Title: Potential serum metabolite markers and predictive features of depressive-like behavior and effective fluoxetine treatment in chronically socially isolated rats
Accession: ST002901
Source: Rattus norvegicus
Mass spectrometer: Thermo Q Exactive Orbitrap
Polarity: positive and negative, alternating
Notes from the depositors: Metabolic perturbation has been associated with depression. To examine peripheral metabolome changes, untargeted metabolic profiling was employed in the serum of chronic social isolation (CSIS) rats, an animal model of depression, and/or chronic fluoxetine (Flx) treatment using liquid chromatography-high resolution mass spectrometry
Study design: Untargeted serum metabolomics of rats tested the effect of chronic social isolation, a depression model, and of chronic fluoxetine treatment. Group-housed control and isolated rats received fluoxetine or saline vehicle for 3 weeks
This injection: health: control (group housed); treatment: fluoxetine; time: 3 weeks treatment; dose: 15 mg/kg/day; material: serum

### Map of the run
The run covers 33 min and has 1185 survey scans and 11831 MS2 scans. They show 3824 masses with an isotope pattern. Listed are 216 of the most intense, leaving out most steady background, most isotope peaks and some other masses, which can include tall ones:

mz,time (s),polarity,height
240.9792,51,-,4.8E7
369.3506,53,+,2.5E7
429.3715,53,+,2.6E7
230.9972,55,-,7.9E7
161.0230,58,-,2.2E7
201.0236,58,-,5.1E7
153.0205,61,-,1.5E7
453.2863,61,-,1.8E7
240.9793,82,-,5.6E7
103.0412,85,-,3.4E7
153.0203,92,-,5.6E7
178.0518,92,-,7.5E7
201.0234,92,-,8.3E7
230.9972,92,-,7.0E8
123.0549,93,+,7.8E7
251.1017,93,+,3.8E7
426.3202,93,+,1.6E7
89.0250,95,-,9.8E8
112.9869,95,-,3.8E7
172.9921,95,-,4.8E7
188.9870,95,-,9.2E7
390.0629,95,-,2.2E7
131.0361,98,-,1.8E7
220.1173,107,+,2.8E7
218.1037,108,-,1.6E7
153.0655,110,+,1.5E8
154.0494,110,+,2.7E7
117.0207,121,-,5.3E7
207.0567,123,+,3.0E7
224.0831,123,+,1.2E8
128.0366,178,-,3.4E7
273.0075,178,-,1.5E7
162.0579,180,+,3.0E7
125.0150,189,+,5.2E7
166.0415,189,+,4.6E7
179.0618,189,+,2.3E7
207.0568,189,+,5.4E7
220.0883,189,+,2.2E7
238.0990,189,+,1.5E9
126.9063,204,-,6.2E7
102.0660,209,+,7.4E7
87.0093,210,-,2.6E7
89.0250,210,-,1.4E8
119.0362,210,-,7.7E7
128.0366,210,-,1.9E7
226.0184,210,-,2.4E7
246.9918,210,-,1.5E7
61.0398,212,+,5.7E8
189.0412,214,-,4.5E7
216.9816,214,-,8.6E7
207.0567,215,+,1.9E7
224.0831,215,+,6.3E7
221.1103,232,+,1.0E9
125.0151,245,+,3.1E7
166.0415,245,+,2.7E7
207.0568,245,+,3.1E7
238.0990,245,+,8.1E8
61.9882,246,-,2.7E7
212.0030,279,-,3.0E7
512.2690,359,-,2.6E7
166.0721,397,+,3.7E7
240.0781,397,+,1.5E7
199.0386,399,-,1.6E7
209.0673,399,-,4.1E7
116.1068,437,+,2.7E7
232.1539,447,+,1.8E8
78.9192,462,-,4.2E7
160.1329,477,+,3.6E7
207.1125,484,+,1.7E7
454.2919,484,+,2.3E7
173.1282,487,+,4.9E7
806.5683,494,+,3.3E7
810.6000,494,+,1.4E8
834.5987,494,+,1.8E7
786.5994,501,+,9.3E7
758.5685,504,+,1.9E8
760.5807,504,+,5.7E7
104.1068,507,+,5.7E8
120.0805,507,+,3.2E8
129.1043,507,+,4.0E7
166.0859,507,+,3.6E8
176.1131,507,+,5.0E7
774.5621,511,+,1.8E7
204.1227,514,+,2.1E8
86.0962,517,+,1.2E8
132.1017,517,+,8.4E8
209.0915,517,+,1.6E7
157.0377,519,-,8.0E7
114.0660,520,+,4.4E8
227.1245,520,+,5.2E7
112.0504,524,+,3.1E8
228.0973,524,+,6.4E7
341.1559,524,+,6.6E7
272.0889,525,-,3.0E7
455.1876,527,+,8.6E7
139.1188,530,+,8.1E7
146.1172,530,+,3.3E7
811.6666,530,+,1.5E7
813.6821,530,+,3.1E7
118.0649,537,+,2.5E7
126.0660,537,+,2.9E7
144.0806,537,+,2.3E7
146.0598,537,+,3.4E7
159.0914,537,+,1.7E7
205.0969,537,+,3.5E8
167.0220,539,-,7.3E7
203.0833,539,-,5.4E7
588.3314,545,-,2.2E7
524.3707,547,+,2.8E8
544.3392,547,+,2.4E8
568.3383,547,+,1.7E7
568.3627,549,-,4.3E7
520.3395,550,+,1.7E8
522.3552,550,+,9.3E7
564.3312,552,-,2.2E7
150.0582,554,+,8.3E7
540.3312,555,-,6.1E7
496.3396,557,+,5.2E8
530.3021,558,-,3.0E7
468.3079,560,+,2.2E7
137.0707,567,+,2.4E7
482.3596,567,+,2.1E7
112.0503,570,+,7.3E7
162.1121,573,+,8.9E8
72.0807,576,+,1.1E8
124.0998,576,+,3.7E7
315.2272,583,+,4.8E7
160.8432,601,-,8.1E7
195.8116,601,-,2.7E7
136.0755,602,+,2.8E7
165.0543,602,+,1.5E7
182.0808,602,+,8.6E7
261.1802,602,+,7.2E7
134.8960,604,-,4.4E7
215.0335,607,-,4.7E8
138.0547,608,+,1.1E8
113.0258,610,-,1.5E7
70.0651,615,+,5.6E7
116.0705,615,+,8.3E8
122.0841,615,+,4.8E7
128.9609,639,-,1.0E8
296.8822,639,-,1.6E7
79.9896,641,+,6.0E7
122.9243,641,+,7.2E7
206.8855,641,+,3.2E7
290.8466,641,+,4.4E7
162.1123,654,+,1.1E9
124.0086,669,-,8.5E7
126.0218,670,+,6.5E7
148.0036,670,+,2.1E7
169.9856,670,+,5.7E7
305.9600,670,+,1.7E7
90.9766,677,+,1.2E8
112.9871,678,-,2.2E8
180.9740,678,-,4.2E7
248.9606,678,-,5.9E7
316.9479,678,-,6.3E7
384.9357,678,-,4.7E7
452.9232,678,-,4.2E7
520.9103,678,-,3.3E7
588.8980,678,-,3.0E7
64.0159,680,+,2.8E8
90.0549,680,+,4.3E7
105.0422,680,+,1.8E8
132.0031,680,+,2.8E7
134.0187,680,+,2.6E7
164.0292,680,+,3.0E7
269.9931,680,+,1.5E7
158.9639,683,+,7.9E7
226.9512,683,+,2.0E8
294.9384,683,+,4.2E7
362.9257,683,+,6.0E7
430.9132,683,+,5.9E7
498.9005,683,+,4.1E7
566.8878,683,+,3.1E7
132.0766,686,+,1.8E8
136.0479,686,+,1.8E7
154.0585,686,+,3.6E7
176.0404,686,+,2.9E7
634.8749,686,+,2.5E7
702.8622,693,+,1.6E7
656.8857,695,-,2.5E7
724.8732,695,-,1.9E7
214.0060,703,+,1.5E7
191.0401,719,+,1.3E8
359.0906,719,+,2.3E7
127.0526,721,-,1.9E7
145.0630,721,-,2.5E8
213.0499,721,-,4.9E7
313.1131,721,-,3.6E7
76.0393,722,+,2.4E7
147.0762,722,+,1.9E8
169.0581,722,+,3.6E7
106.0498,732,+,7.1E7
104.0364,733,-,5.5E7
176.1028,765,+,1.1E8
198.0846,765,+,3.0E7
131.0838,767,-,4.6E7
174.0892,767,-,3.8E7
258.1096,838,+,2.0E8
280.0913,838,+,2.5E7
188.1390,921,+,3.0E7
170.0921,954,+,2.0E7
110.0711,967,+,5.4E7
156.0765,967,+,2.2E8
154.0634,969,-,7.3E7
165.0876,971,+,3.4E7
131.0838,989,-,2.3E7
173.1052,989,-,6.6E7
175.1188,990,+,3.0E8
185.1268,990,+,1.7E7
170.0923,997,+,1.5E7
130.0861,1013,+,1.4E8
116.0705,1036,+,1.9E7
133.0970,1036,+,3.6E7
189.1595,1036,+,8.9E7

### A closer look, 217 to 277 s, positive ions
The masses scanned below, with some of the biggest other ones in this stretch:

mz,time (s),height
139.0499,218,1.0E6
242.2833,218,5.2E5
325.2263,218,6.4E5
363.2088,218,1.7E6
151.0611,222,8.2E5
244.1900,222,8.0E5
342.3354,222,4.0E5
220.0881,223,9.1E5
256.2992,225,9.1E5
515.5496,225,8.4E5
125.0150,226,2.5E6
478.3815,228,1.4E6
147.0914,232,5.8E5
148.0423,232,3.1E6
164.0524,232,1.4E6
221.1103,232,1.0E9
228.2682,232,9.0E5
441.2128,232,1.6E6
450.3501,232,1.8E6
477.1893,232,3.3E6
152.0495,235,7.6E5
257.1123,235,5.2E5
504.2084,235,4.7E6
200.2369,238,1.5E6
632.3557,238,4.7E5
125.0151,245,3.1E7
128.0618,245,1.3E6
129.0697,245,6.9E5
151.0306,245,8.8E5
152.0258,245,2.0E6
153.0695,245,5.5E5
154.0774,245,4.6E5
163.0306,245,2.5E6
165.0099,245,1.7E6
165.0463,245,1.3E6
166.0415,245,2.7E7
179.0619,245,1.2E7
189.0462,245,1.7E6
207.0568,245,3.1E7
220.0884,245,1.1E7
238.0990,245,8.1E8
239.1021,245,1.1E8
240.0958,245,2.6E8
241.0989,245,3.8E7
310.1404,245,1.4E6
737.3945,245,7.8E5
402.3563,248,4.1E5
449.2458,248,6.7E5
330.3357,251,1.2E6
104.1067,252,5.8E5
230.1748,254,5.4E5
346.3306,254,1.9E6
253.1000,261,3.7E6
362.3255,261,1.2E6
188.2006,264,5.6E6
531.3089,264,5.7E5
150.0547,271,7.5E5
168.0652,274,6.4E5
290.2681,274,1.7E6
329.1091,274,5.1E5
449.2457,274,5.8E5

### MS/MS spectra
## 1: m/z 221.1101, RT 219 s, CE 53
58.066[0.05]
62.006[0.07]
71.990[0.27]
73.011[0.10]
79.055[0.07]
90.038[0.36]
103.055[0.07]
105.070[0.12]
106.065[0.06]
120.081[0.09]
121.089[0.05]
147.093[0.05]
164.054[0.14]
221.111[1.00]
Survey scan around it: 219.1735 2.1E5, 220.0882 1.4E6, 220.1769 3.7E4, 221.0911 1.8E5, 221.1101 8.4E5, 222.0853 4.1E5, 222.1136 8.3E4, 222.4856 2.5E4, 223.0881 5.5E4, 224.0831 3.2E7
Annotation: Level 2: Xylazine | C12H16N2S | [M+H]+ | Cc1cccc(C)c1NC1=NCCCS1. (Benzenoids > Benzene and substituted derivatives).
Assigned peaks:
221.111: C12H17N2S+ precursor
164.054: C9H10NS+
147.093: C9H11N2+
121.089: C8H11N+•
120.081: C8H10N+ from *Nc1c(C)cccc1C
106.065: C7H8N+
105.070: C8H9+ from *c1c(C)cccc1C
103.055: C8H7+
90.038: C3H8NS+
73.011: C3H5S+
71.990: C2H2NS+
62.006: CH4NS+
58.066: C3H8N+

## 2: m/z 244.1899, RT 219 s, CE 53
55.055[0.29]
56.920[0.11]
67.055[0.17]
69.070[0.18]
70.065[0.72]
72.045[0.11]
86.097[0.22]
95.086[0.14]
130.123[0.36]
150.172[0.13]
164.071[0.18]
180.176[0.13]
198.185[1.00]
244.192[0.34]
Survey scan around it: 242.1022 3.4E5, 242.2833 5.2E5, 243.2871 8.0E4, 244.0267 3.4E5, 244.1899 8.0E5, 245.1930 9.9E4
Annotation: C13H26NO3+; most likely C13H25NO3 as [M+H]+. No structure assigned. Likely class: Carboxylic acids and derivatives.
Assigned peaks:
244.192: C13H26NO3+ precursor
198.185: C12H24NO+
180.176: C12H22N+
130.123: C7H16NO+
95.086: C7H11+
86.097: C5H12N+
72.045: C3H6NO+
70.065: C4H8N+
69.070: C5H9+
67.055: C5H7+
55.055: C4H7+

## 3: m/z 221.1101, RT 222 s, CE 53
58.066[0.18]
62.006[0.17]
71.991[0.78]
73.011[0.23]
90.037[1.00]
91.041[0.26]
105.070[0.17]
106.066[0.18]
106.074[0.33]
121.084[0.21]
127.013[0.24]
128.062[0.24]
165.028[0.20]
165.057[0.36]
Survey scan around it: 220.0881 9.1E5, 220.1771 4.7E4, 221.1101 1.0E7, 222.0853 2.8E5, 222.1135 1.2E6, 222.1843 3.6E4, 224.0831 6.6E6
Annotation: Best structure, with high confidence: Xylazine, Cc1cccc(C)c1NC1=NCCCS1 (C12H16N2S, [M+H]+). Likely class: Benzene and substituted derivatives.
Assigned peaks:
128.062: C10H8+•
106.066: C7H8N+
105.070: C8H9+ from *c1c(C)cccc1C
90.037: C3H8NS+
73.011: C3H5S+
71.991: C2H2NS+
62.006: CH4NS+
58.066: C3H8N+
Possible structures for C12H16N2S [M+H]+ (probability):
Xylazine, Cc1cccc(C)c1NC1=NCCCS1, p=92%
something else, p=8%

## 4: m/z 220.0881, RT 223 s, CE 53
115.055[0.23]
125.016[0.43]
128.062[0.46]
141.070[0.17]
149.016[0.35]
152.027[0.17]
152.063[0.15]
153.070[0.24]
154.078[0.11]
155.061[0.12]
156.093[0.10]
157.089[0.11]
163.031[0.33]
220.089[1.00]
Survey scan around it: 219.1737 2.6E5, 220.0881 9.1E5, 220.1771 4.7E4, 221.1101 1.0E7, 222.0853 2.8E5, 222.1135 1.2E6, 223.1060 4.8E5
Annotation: Ion formula C13H15ClN+; adduct and structure open. Likely class: Benzene and substituted derivatives.
Assigned peaks:
220.089: C13H15ClN+ precursor
163.031: C10H8Cl+
157.089: C11H11N+•
156.093: C12H12+•
154.078: C12H10+•
152.027: C8H7ClN+
149.016: C9H6Cl+
141.070: C11H9+
128.062: C10H8+•
125.016: C7H6Cl+
115.055: C9H7+

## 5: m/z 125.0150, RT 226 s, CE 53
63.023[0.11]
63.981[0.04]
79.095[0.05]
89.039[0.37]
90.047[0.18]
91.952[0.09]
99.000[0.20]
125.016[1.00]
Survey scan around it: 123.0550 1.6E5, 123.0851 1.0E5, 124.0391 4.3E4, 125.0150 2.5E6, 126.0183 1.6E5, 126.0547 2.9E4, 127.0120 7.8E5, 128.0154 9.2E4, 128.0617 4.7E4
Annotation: Ion formula C7H6Cl+; adduct and structure open.
Assigned peaks:
125.016: C7H6Cl+ precursor
99.000: C5H4Cl+
90.047: C7H6+•
89.039: C7H5+
63.023: C5H3+

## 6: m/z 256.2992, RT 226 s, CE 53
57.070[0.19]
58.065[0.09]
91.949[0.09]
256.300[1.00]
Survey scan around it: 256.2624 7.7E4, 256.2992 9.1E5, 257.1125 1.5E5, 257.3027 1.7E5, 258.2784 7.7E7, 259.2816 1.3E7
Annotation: Ion formula C17H38N+; adduct and structure open. Likely class: Organonitrogen compounds.
Assigned peaks:
256.300: C17H38N+ precursor
58.065: C3H8N+
57.070: C4H9+
Possible structures (probability):
Trimethyltetradecylammonium, CCCCCCCCCCCCCC[N+](C)(C)C as [M]+, p=14%
N,N,13-trimethyltetradecan-1-amine, CC(C)CCCCCCCCCCCCN(C)C as [M+H]+, p=8%
2-Ethyl-N-(2-ethylhexyl)-N-methyl-1-hexanamine, CCCCC(CC)CN(C)CC(CC)CCCC as [M+H]+, p=6%
N,N-dimethylpentadecan-1-amine, CCCCCCCCCCCCCCCN(C)C as [M+H]+, p=4%
something else, p=68%

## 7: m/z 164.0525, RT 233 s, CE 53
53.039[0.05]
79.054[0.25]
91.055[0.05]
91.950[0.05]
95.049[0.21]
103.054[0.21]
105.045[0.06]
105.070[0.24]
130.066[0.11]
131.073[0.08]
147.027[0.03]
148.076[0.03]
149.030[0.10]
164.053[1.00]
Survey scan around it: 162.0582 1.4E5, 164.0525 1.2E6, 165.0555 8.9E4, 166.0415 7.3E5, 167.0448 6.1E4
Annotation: Ion formula C9H10NS+; adduct and structure open.
Assigned peaks:
164.053: C9H10NS+ precursor
149.030: C8H7NS+•
147.027: C9H7S+
131.073: C9H9N+•
130.066: C9H8N+
105.070: C8H9+
103.054: C8H7+
91.055: C7H7+
79.054: C6H7+
53.039: C4H5+

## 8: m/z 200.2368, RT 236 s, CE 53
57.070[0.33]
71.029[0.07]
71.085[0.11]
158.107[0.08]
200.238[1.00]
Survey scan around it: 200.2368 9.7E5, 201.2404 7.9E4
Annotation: Ion formula C13H30N+; adduct and structure open. Likely class: Organonitrogen compounds.
Assigned peaks:
200.238: C13H30N+ precursor
71.085: C5H11+
57.070: C4H9+

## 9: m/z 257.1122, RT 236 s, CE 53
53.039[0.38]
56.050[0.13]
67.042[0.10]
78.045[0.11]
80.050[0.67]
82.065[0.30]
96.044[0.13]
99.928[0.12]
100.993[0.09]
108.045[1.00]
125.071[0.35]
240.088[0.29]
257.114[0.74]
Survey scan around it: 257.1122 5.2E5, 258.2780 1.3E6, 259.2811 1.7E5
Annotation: C11H17N2O5+; most likely C11H16N2O5 as [M+H]+. No structure assigned.
Assigned peaks:
257.114: C11H17N2O5+ precursor
240.088: C11H14NO5+
125.071: C6H9N2O+
108.045: C6H6NO+
96.044: C5H6NO+
82.065: C5H8N+
80.050: C5H6N+
56.050: C3H6N+
53.039: C4H5+
Possible structures for C11H16N2O5 [M+H]+ (probability):
1-(beta-Ribofuranosyl)-1,4-dihydronicotinamide, NC(=O)C1=CN(C2OC(CO)C(O)C2O)C=CC1, p=49%
something else, p=51%

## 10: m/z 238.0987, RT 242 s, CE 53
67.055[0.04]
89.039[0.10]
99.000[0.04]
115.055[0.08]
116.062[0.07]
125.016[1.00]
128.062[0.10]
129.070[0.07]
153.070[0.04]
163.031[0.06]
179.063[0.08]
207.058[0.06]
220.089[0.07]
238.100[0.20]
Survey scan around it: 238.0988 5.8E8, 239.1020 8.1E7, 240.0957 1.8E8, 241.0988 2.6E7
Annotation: Putatively Ketamine (C13H16ClNO, [M+H]+): CNC1(c2ccccc2Cl)CCCCC1=O. Compound class: Benzenoids > Benzene and substituted derivatives.
Assigned peaks:
238.100: C13H17ClNO+ precursor
163.031: C10H8Cl+
129.070: C10H9+
128.062: C10H8+•
125.016: C7H6Cl+ chlorobenzyl
115.055: C9H7+
99.000: C5H4Cl+
89.039: C7H5+
67.055: C5H7+

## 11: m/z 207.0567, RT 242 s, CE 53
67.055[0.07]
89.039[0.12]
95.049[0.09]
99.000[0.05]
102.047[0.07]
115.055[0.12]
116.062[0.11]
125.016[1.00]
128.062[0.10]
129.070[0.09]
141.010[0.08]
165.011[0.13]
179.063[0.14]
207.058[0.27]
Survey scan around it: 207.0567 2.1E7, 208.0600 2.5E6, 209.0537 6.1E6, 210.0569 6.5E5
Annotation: Ion formula C12H12ClO+; adduct and structure open.
Assigned peaks:
207.058: C12H12ClO+ precursor
179.063: C11H12Cl+
165.011: C9H6ClO+
141.010: C7H6ClO+
129.070: C10H9+
128.062: C10H8+•
125.016: C7H6Cl+
116.062: C9H8+•
115.055: C9H7+
99.000: C5H4Cl+
95.049: C6H7O+
89.039: C7H5+
67.055: C5H7+
Possible structures for C12H13ClO2 [M+H-H2O]+ (probability):
2-(2-chlorophenyl)-2-hydroxycyclohexan-1-one, O=C1CCCCC1(O)c1ccccc1Cl, p=15%
something else, p=85%

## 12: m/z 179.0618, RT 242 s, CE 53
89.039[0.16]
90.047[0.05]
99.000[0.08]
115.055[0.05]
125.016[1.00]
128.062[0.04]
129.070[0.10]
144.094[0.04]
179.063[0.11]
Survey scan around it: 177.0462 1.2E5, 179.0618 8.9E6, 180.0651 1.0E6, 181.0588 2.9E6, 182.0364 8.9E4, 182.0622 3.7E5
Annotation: Appears at about the same time as scan 11, whose fragments include this mass, so it may be a piece formed before the scan. From this scan alone: Ion formula C11H12Cl+; adduct and structure open. Likely class: Benzene and substituted derivatives.
Assigned peaks:
179.063: C11H12Cl+ precursor
129.070: C10H9+
125.016: C7H6Cl+
115.055: C9H7+
99.000: C5H4Cl+
89.039: C7H5+

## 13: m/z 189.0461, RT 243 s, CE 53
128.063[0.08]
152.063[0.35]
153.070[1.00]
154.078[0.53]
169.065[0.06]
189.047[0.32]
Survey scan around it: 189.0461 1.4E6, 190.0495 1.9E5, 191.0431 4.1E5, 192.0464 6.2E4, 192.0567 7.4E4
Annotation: Ion formula C12H10Cl+; adduct and structure open.
Assigned peaks:
189.047: C12H10Cl+ precursor
154.078: C12H10+•
153.070: C12H9+

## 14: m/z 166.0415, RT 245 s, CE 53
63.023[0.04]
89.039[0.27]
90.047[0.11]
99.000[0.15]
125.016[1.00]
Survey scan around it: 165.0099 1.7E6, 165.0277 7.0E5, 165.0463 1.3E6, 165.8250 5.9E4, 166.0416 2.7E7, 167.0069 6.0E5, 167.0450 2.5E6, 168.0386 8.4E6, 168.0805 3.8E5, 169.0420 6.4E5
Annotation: Ion formula C9H9ClN+; adduct and structure open. Likely class: Benzene and substituted derivatives.
Assigned peaks:
125.016: C7H6Cl+
99.000: C5H4Cl+
90.047: C7H6+•
89.039: C7H5+

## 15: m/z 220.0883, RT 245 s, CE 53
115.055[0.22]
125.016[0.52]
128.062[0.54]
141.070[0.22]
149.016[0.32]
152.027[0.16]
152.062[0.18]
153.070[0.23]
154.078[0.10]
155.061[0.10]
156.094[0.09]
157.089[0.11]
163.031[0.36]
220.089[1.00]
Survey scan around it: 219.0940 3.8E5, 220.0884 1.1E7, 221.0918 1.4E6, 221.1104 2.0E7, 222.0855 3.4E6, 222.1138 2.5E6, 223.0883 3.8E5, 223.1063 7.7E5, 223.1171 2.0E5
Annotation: Comes out with scan 10, and together they fit one molecule, C13H16ClNO, as [M+H]+ there and [M+H-H2O]+ here. So this ion is probably C13H15ClN+.
Assigned peaks:
220.089: C13H15ClN+ precursor
163.031: C10H8Cl+
157.089: C11H11N+•
156.094: C12H12+•
154.078: C12H10+•
152.027: C8H7ClN+
149.016: C9H6Cl+
141.070: C11H9+
128.062: C10H8+•
125.016: C7H6Cl+
115.055: C9H7+

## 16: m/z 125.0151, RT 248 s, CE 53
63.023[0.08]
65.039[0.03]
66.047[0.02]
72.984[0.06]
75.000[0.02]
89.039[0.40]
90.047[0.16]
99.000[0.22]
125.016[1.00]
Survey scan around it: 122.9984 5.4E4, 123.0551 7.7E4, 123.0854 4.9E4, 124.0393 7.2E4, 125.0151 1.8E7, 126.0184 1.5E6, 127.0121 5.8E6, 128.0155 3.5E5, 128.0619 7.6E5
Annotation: Comes out with scan 10, which has this ion among its fragments, so it may be a piece formed before the scan. From this scan alone: Ion formula C7H6Cl+; adduct and structure open.
Assigned peaks:
125.016: C7H6Cl+ precursor
99.000: C5H4Cl+
90.047: C7H6+•
89.039: C7H5+
75.000: C3H4Cl+
72.984: C3H2Cl+
65.039: C5H5+
63.023: C5H3+

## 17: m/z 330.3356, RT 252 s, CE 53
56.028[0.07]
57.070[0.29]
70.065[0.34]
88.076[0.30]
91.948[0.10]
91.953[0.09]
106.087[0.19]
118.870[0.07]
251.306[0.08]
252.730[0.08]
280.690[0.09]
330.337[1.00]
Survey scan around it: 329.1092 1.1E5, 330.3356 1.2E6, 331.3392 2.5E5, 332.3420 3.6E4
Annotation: Ion formula C20H44NO2+; adduct and structure open.
Assigned peaks:
330.337: C20H44NO2+ precursor
106.087: C4H12NO2+
88.076: C4H10NO+
70.065: C4H8N+
57.070: C4H9+
Possible structures (probability):
2-[hexadecyl(2-hydroxyethyl)amino]ethanol, CCCCCCCCCCCCCCCCN(CCO)CCO as [M+H]+, p=53%
eicosanoate, CCCCCCCCCCCCCCCCCCCC(=O)O as [M+NH4]+, p=4%
something else, p=43%

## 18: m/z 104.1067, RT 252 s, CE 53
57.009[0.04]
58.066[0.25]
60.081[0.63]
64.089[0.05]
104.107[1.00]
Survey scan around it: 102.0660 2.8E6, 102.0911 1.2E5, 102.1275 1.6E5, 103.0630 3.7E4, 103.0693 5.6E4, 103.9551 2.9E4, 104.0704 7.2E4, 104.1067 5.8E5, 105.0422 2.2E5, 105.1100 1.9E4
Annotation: Ion formula C5H14NO+; adduct and structure open. Likely class: Organonitrogen compounds.
Assigned peaks:
104.107: C5H14NO+ precursor
60.081: C3H10N+
58.066: C3H8N+

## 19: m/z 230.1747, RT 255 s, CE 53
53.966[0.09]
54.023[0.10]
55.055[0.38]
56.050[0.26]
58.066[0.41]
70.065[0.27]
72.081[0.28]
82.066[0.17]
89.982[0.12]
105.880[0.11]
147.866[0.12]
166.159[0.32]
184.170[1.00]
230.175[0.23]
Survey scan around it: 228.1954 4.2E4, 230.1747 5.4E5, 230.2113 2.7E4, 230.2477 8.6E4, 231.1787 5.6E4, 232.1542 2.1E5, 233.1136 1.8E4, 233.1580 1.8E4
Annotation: C12H24NO3+; most likely C12H23NO3 as [M+H]+. No structure assigned. Likely class: Carboxylic acids and derivatives.
Assigned peaks:
230.175: C12H24NO3+ precursor
184.170: C11H22NO+
166.159: C11H20N+
82.066: C5H8N+
72.081: C4H10N+
70.065: C4H8N+
58.066: C3H8N+
56.050: C3H6N+
55.055: C4H7+

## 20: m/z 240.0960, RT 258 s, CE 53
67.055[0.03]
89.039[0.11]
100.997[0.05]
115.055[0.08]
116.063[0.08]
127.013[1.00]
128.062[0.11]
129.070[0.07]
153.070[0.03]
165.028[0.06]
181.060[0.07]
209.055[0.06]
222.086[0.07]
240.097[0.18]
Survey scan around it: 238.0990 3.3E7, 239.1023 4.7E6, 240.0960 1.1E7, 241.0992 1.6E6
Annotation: Ion formula C13H17ClNO+; adduct and structure open. What was isolated is the M+2 isotope of that ion.

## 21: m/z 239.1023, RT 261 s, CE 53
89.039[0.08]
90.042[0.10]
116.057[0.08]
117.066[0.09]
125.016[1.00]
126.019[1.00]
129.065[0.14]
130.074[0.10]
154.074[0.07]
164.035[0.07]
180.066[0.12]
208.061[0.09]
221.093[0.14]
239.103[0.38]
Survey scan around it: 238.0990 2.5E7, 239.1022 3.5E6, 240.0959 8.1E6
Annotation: Ion formula C13H17ClNO+; adduct and structure open. What was isolated is the M+1 isotope of that ion.

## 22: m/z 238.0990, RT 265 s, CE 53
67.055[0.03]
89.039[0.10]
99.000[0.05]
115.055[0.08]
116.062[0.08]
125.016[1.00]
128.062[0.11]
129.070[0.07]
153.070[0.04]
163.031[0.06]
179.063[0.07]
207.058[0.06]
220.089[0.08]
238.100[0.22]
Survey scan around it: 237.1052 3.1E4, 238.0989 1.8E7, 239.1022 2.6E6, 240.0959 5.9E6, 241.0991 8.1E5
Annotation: C13H16ClNO, seen as [M+H]+. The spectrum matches Ketamine, CNC1(c2ccccc2Cl)CCCCC1=O (MSI level 2). Class: Benzene and substituted derivatives.
Assigned peaks:
238.100: C13H17ClNO+ precursor
163.031: C10H8Cl+
129.070: C10H9+
128.062: C10H8+•
125.016: C7H6Cl+ chlorobenzyl
115.055: C9H7+
99.000: C5H4Cl+
89.039: C7H5+
67.055: C5H7+

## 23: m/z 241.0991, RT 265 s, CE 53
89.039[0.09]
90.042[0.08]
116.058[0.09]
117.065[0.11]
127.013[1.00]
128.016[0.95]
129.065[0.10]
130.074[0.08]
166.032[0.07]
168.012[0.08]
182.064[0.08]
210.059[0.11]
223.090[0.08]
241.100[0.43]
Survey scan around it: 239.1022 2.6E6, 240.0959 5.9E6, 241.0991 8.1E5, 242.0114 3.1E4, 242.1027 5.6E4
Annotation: Probably not a sample metabolite as such: iron adduct ion, FeC10H21N2O+. This scan alone may not settle the call.

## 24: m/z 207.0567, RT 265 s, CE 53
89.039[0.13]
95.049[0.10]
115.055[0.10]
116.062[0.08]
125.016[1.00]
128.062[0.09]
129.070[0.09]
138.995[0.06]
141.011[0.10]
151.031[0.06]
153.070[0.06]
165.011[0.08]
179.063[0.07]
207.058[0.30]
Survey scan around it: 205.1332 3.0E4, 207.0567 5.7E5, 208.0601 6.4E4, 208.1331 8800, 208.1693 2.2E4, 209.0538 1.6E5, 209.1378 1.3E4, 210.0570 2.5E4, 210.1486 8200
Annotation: Ion formula C12H12ClO+; adduct and structure open.
Assigned peaks:
207.058: C12H12ClO+ precursor
179.063: C11H12Cl+
165.011: C9H6ClO+
153.070: C12H9+
151.031: C9H8Cl+
141.011: C7H6ClO+
138.995: C7H4ClO+
129.070: C10H9+
125.016: C7H6Cl+
115.055: C9H7+
95.049: C6H7O+
89.039: C7H5+

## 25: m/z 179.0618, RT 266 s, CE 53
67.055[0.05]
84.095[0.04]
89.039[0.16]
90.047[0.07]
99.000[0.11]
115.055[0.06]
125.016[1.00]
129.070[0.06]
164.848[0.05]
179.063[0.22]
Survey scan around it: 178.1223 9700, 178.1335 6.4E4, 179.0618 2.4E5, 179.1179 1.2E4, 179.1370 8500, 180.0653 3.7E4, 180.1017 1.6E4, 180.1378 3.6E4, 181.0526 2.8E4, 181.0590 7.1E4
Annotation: This mass peaks at the same time as that of scan 11, which has this ion among its fragments, so it may be a piece formed before the scan. From this scan alone: Ion formula C11H12Cl+; adduct and structure open. Likely class: Benzene and substituted derivatives.
Assigned peaks:
179.063: C11H12Cl+ precursor
129.070: C10H9+
125.016: C7H6Cl+
115.055: C9H7+
99.000: C5H4Cl+
89.039: C7H5+
67.055: C5H7+

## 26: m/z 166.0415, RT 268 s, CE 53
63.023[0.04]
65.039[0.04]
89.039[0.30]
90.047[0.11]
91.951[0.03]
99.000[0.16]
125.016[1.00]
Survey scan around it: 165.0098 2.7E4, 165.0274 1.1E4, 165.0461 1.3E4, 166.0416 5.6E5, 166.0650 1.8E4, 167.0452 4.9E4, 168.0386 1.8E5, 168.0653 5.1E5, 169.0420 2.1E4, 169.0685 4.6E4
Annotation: Ion formula C9H9ClN+; adduct and structure open. Likely class: Benzene and substituted derivatives.
Assigned peaks:
125.016: C7H6Cl+
99.000: C5H4Cl+
90.047: C7H6+•
89.039: C7H5+
65.039: C5H5+
63.023: C5H3+

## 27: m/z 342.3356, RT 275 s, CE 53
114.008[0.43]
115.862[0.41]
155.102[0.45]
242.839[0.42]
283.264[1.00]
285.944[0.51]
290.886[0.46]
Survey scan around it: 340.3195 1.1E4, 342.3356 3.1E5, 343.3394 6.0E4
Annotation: Best ion formula, uncertain: C21H44NO2+. Some main peaks are unassigned, so the spectrum may be mixed.

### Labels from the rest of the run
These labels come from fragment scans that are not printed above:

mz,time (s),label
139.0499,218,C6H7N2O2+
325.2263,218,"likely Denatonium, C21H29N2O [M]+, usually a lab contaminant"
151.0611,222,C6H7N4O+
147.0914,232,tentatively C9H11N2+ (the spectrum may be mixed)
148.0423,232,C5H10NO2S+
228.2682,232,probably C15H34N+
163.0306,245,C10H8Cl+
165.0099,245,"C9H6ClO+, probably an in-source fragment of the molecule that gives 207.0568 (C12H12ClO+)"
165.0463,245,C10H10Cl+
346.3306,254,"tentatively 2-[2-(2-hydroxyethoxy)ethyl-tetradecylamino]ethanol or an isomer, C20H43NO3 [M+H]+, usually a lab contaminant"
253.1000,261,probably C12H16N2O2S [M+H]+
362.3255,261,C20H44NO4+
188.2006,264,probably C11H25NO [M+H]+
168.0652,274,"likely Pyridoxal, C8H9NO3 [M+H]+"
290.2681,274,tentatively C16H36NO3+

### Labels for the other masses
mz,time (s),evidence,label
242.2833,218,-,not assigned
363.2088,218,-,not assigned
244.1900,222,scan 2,probably C13H25NO3 [M+H]+
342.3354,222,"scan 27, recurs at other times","tentatively C21H44NO2+ (the spectrum may be mixed) (perhaps background, or a peak's tail)"
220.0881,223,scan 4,C13H15ClN+
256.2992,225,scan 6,C17H38N+
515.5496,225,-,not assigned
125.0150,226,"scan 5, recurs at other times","C7H6Cl+ (perhaps background, or a peak's tail)"
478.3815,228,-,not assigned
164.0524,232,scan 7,C9H10NS+
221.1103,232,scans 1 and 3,"putatively Xylazine, C12H16N2S [M+H]+"
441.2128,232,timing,probably [2M+H]+ of the molecule that gives 221.1103 (putatively Xylazine)
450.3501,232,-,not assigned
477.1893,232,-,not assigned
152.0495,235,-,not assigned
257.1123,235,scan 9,probably C11H16N2O5 [M+H]+
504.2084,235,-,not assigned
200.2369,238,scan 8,C13H30N+
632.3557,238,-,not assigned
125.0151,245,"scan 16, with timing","C7H6Cl+, probably an in-source fragment of the molecule that gives 238.0990 (putatively Ketamine)"
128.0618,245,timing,probably an in-source fragment of the molecule that gives 238.0990 (putatively Ketamine)
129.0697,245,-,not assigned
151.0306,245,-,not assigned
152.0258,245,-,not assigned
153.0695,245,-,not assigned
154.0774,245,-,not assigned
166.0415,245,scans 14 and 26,C9H9ClN+
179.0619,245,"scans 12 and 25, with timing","C11H12Cl+, probably an in-source fragment of the molecule that gives 207.0568 (C12H12ClO+)"
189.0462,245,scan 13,C12H10Cl+
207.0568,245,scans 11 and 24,C12H12ClO+
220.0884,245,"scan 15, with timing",probably [M+H-H2O]+ of the molecule that gives 238.0990 (putatively Ketamine)
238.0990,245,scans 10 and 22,"putatively Ketamine, C13H16ClNO [M+H]+"
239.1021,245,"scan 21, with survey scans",probably an isotope peak of 238.0990
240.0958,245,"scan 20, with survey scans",probably an isotope peak of 238.0990
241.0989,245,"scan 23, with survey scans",probably an isotope peak of 238.0990
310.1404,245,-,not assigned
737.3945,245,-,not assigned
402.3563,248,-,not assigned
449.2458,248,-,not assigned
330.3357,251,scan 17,C20H44NO2+
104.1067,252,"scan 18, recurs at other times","C5H14NO+ (perhaps background, or a peak's tail)"
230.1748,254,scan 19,probably C12H23NO3 [M+H]+
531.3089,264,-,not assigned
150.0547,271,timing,probably [M+H-H2O]+ of the molecule that gives 168.0652 (likely Pyridoxal)
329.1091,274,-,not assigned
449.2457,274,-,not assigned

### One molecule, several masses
- At 232 s, 2 masses probably come from one molecule, putatively Xylazine (C12H16N2S): 221.1103 [M+H]+ and 441.2128 [2M+H]+.
- At 245 s, 4 masses probably come from one molecule, putatively Ketamine (C13H16ClNO): 238.0990 [M+H]+, 220.0884 [M+H-H2O]+, 125.0151 fragment and 128.0618 fragment.
- At 274 s, 2 masses probably come from one molecule, likely Pyridoxal (C8H9NO3): 168.0652 [M+H]+ and 150.0547 [M+H-H2O]+.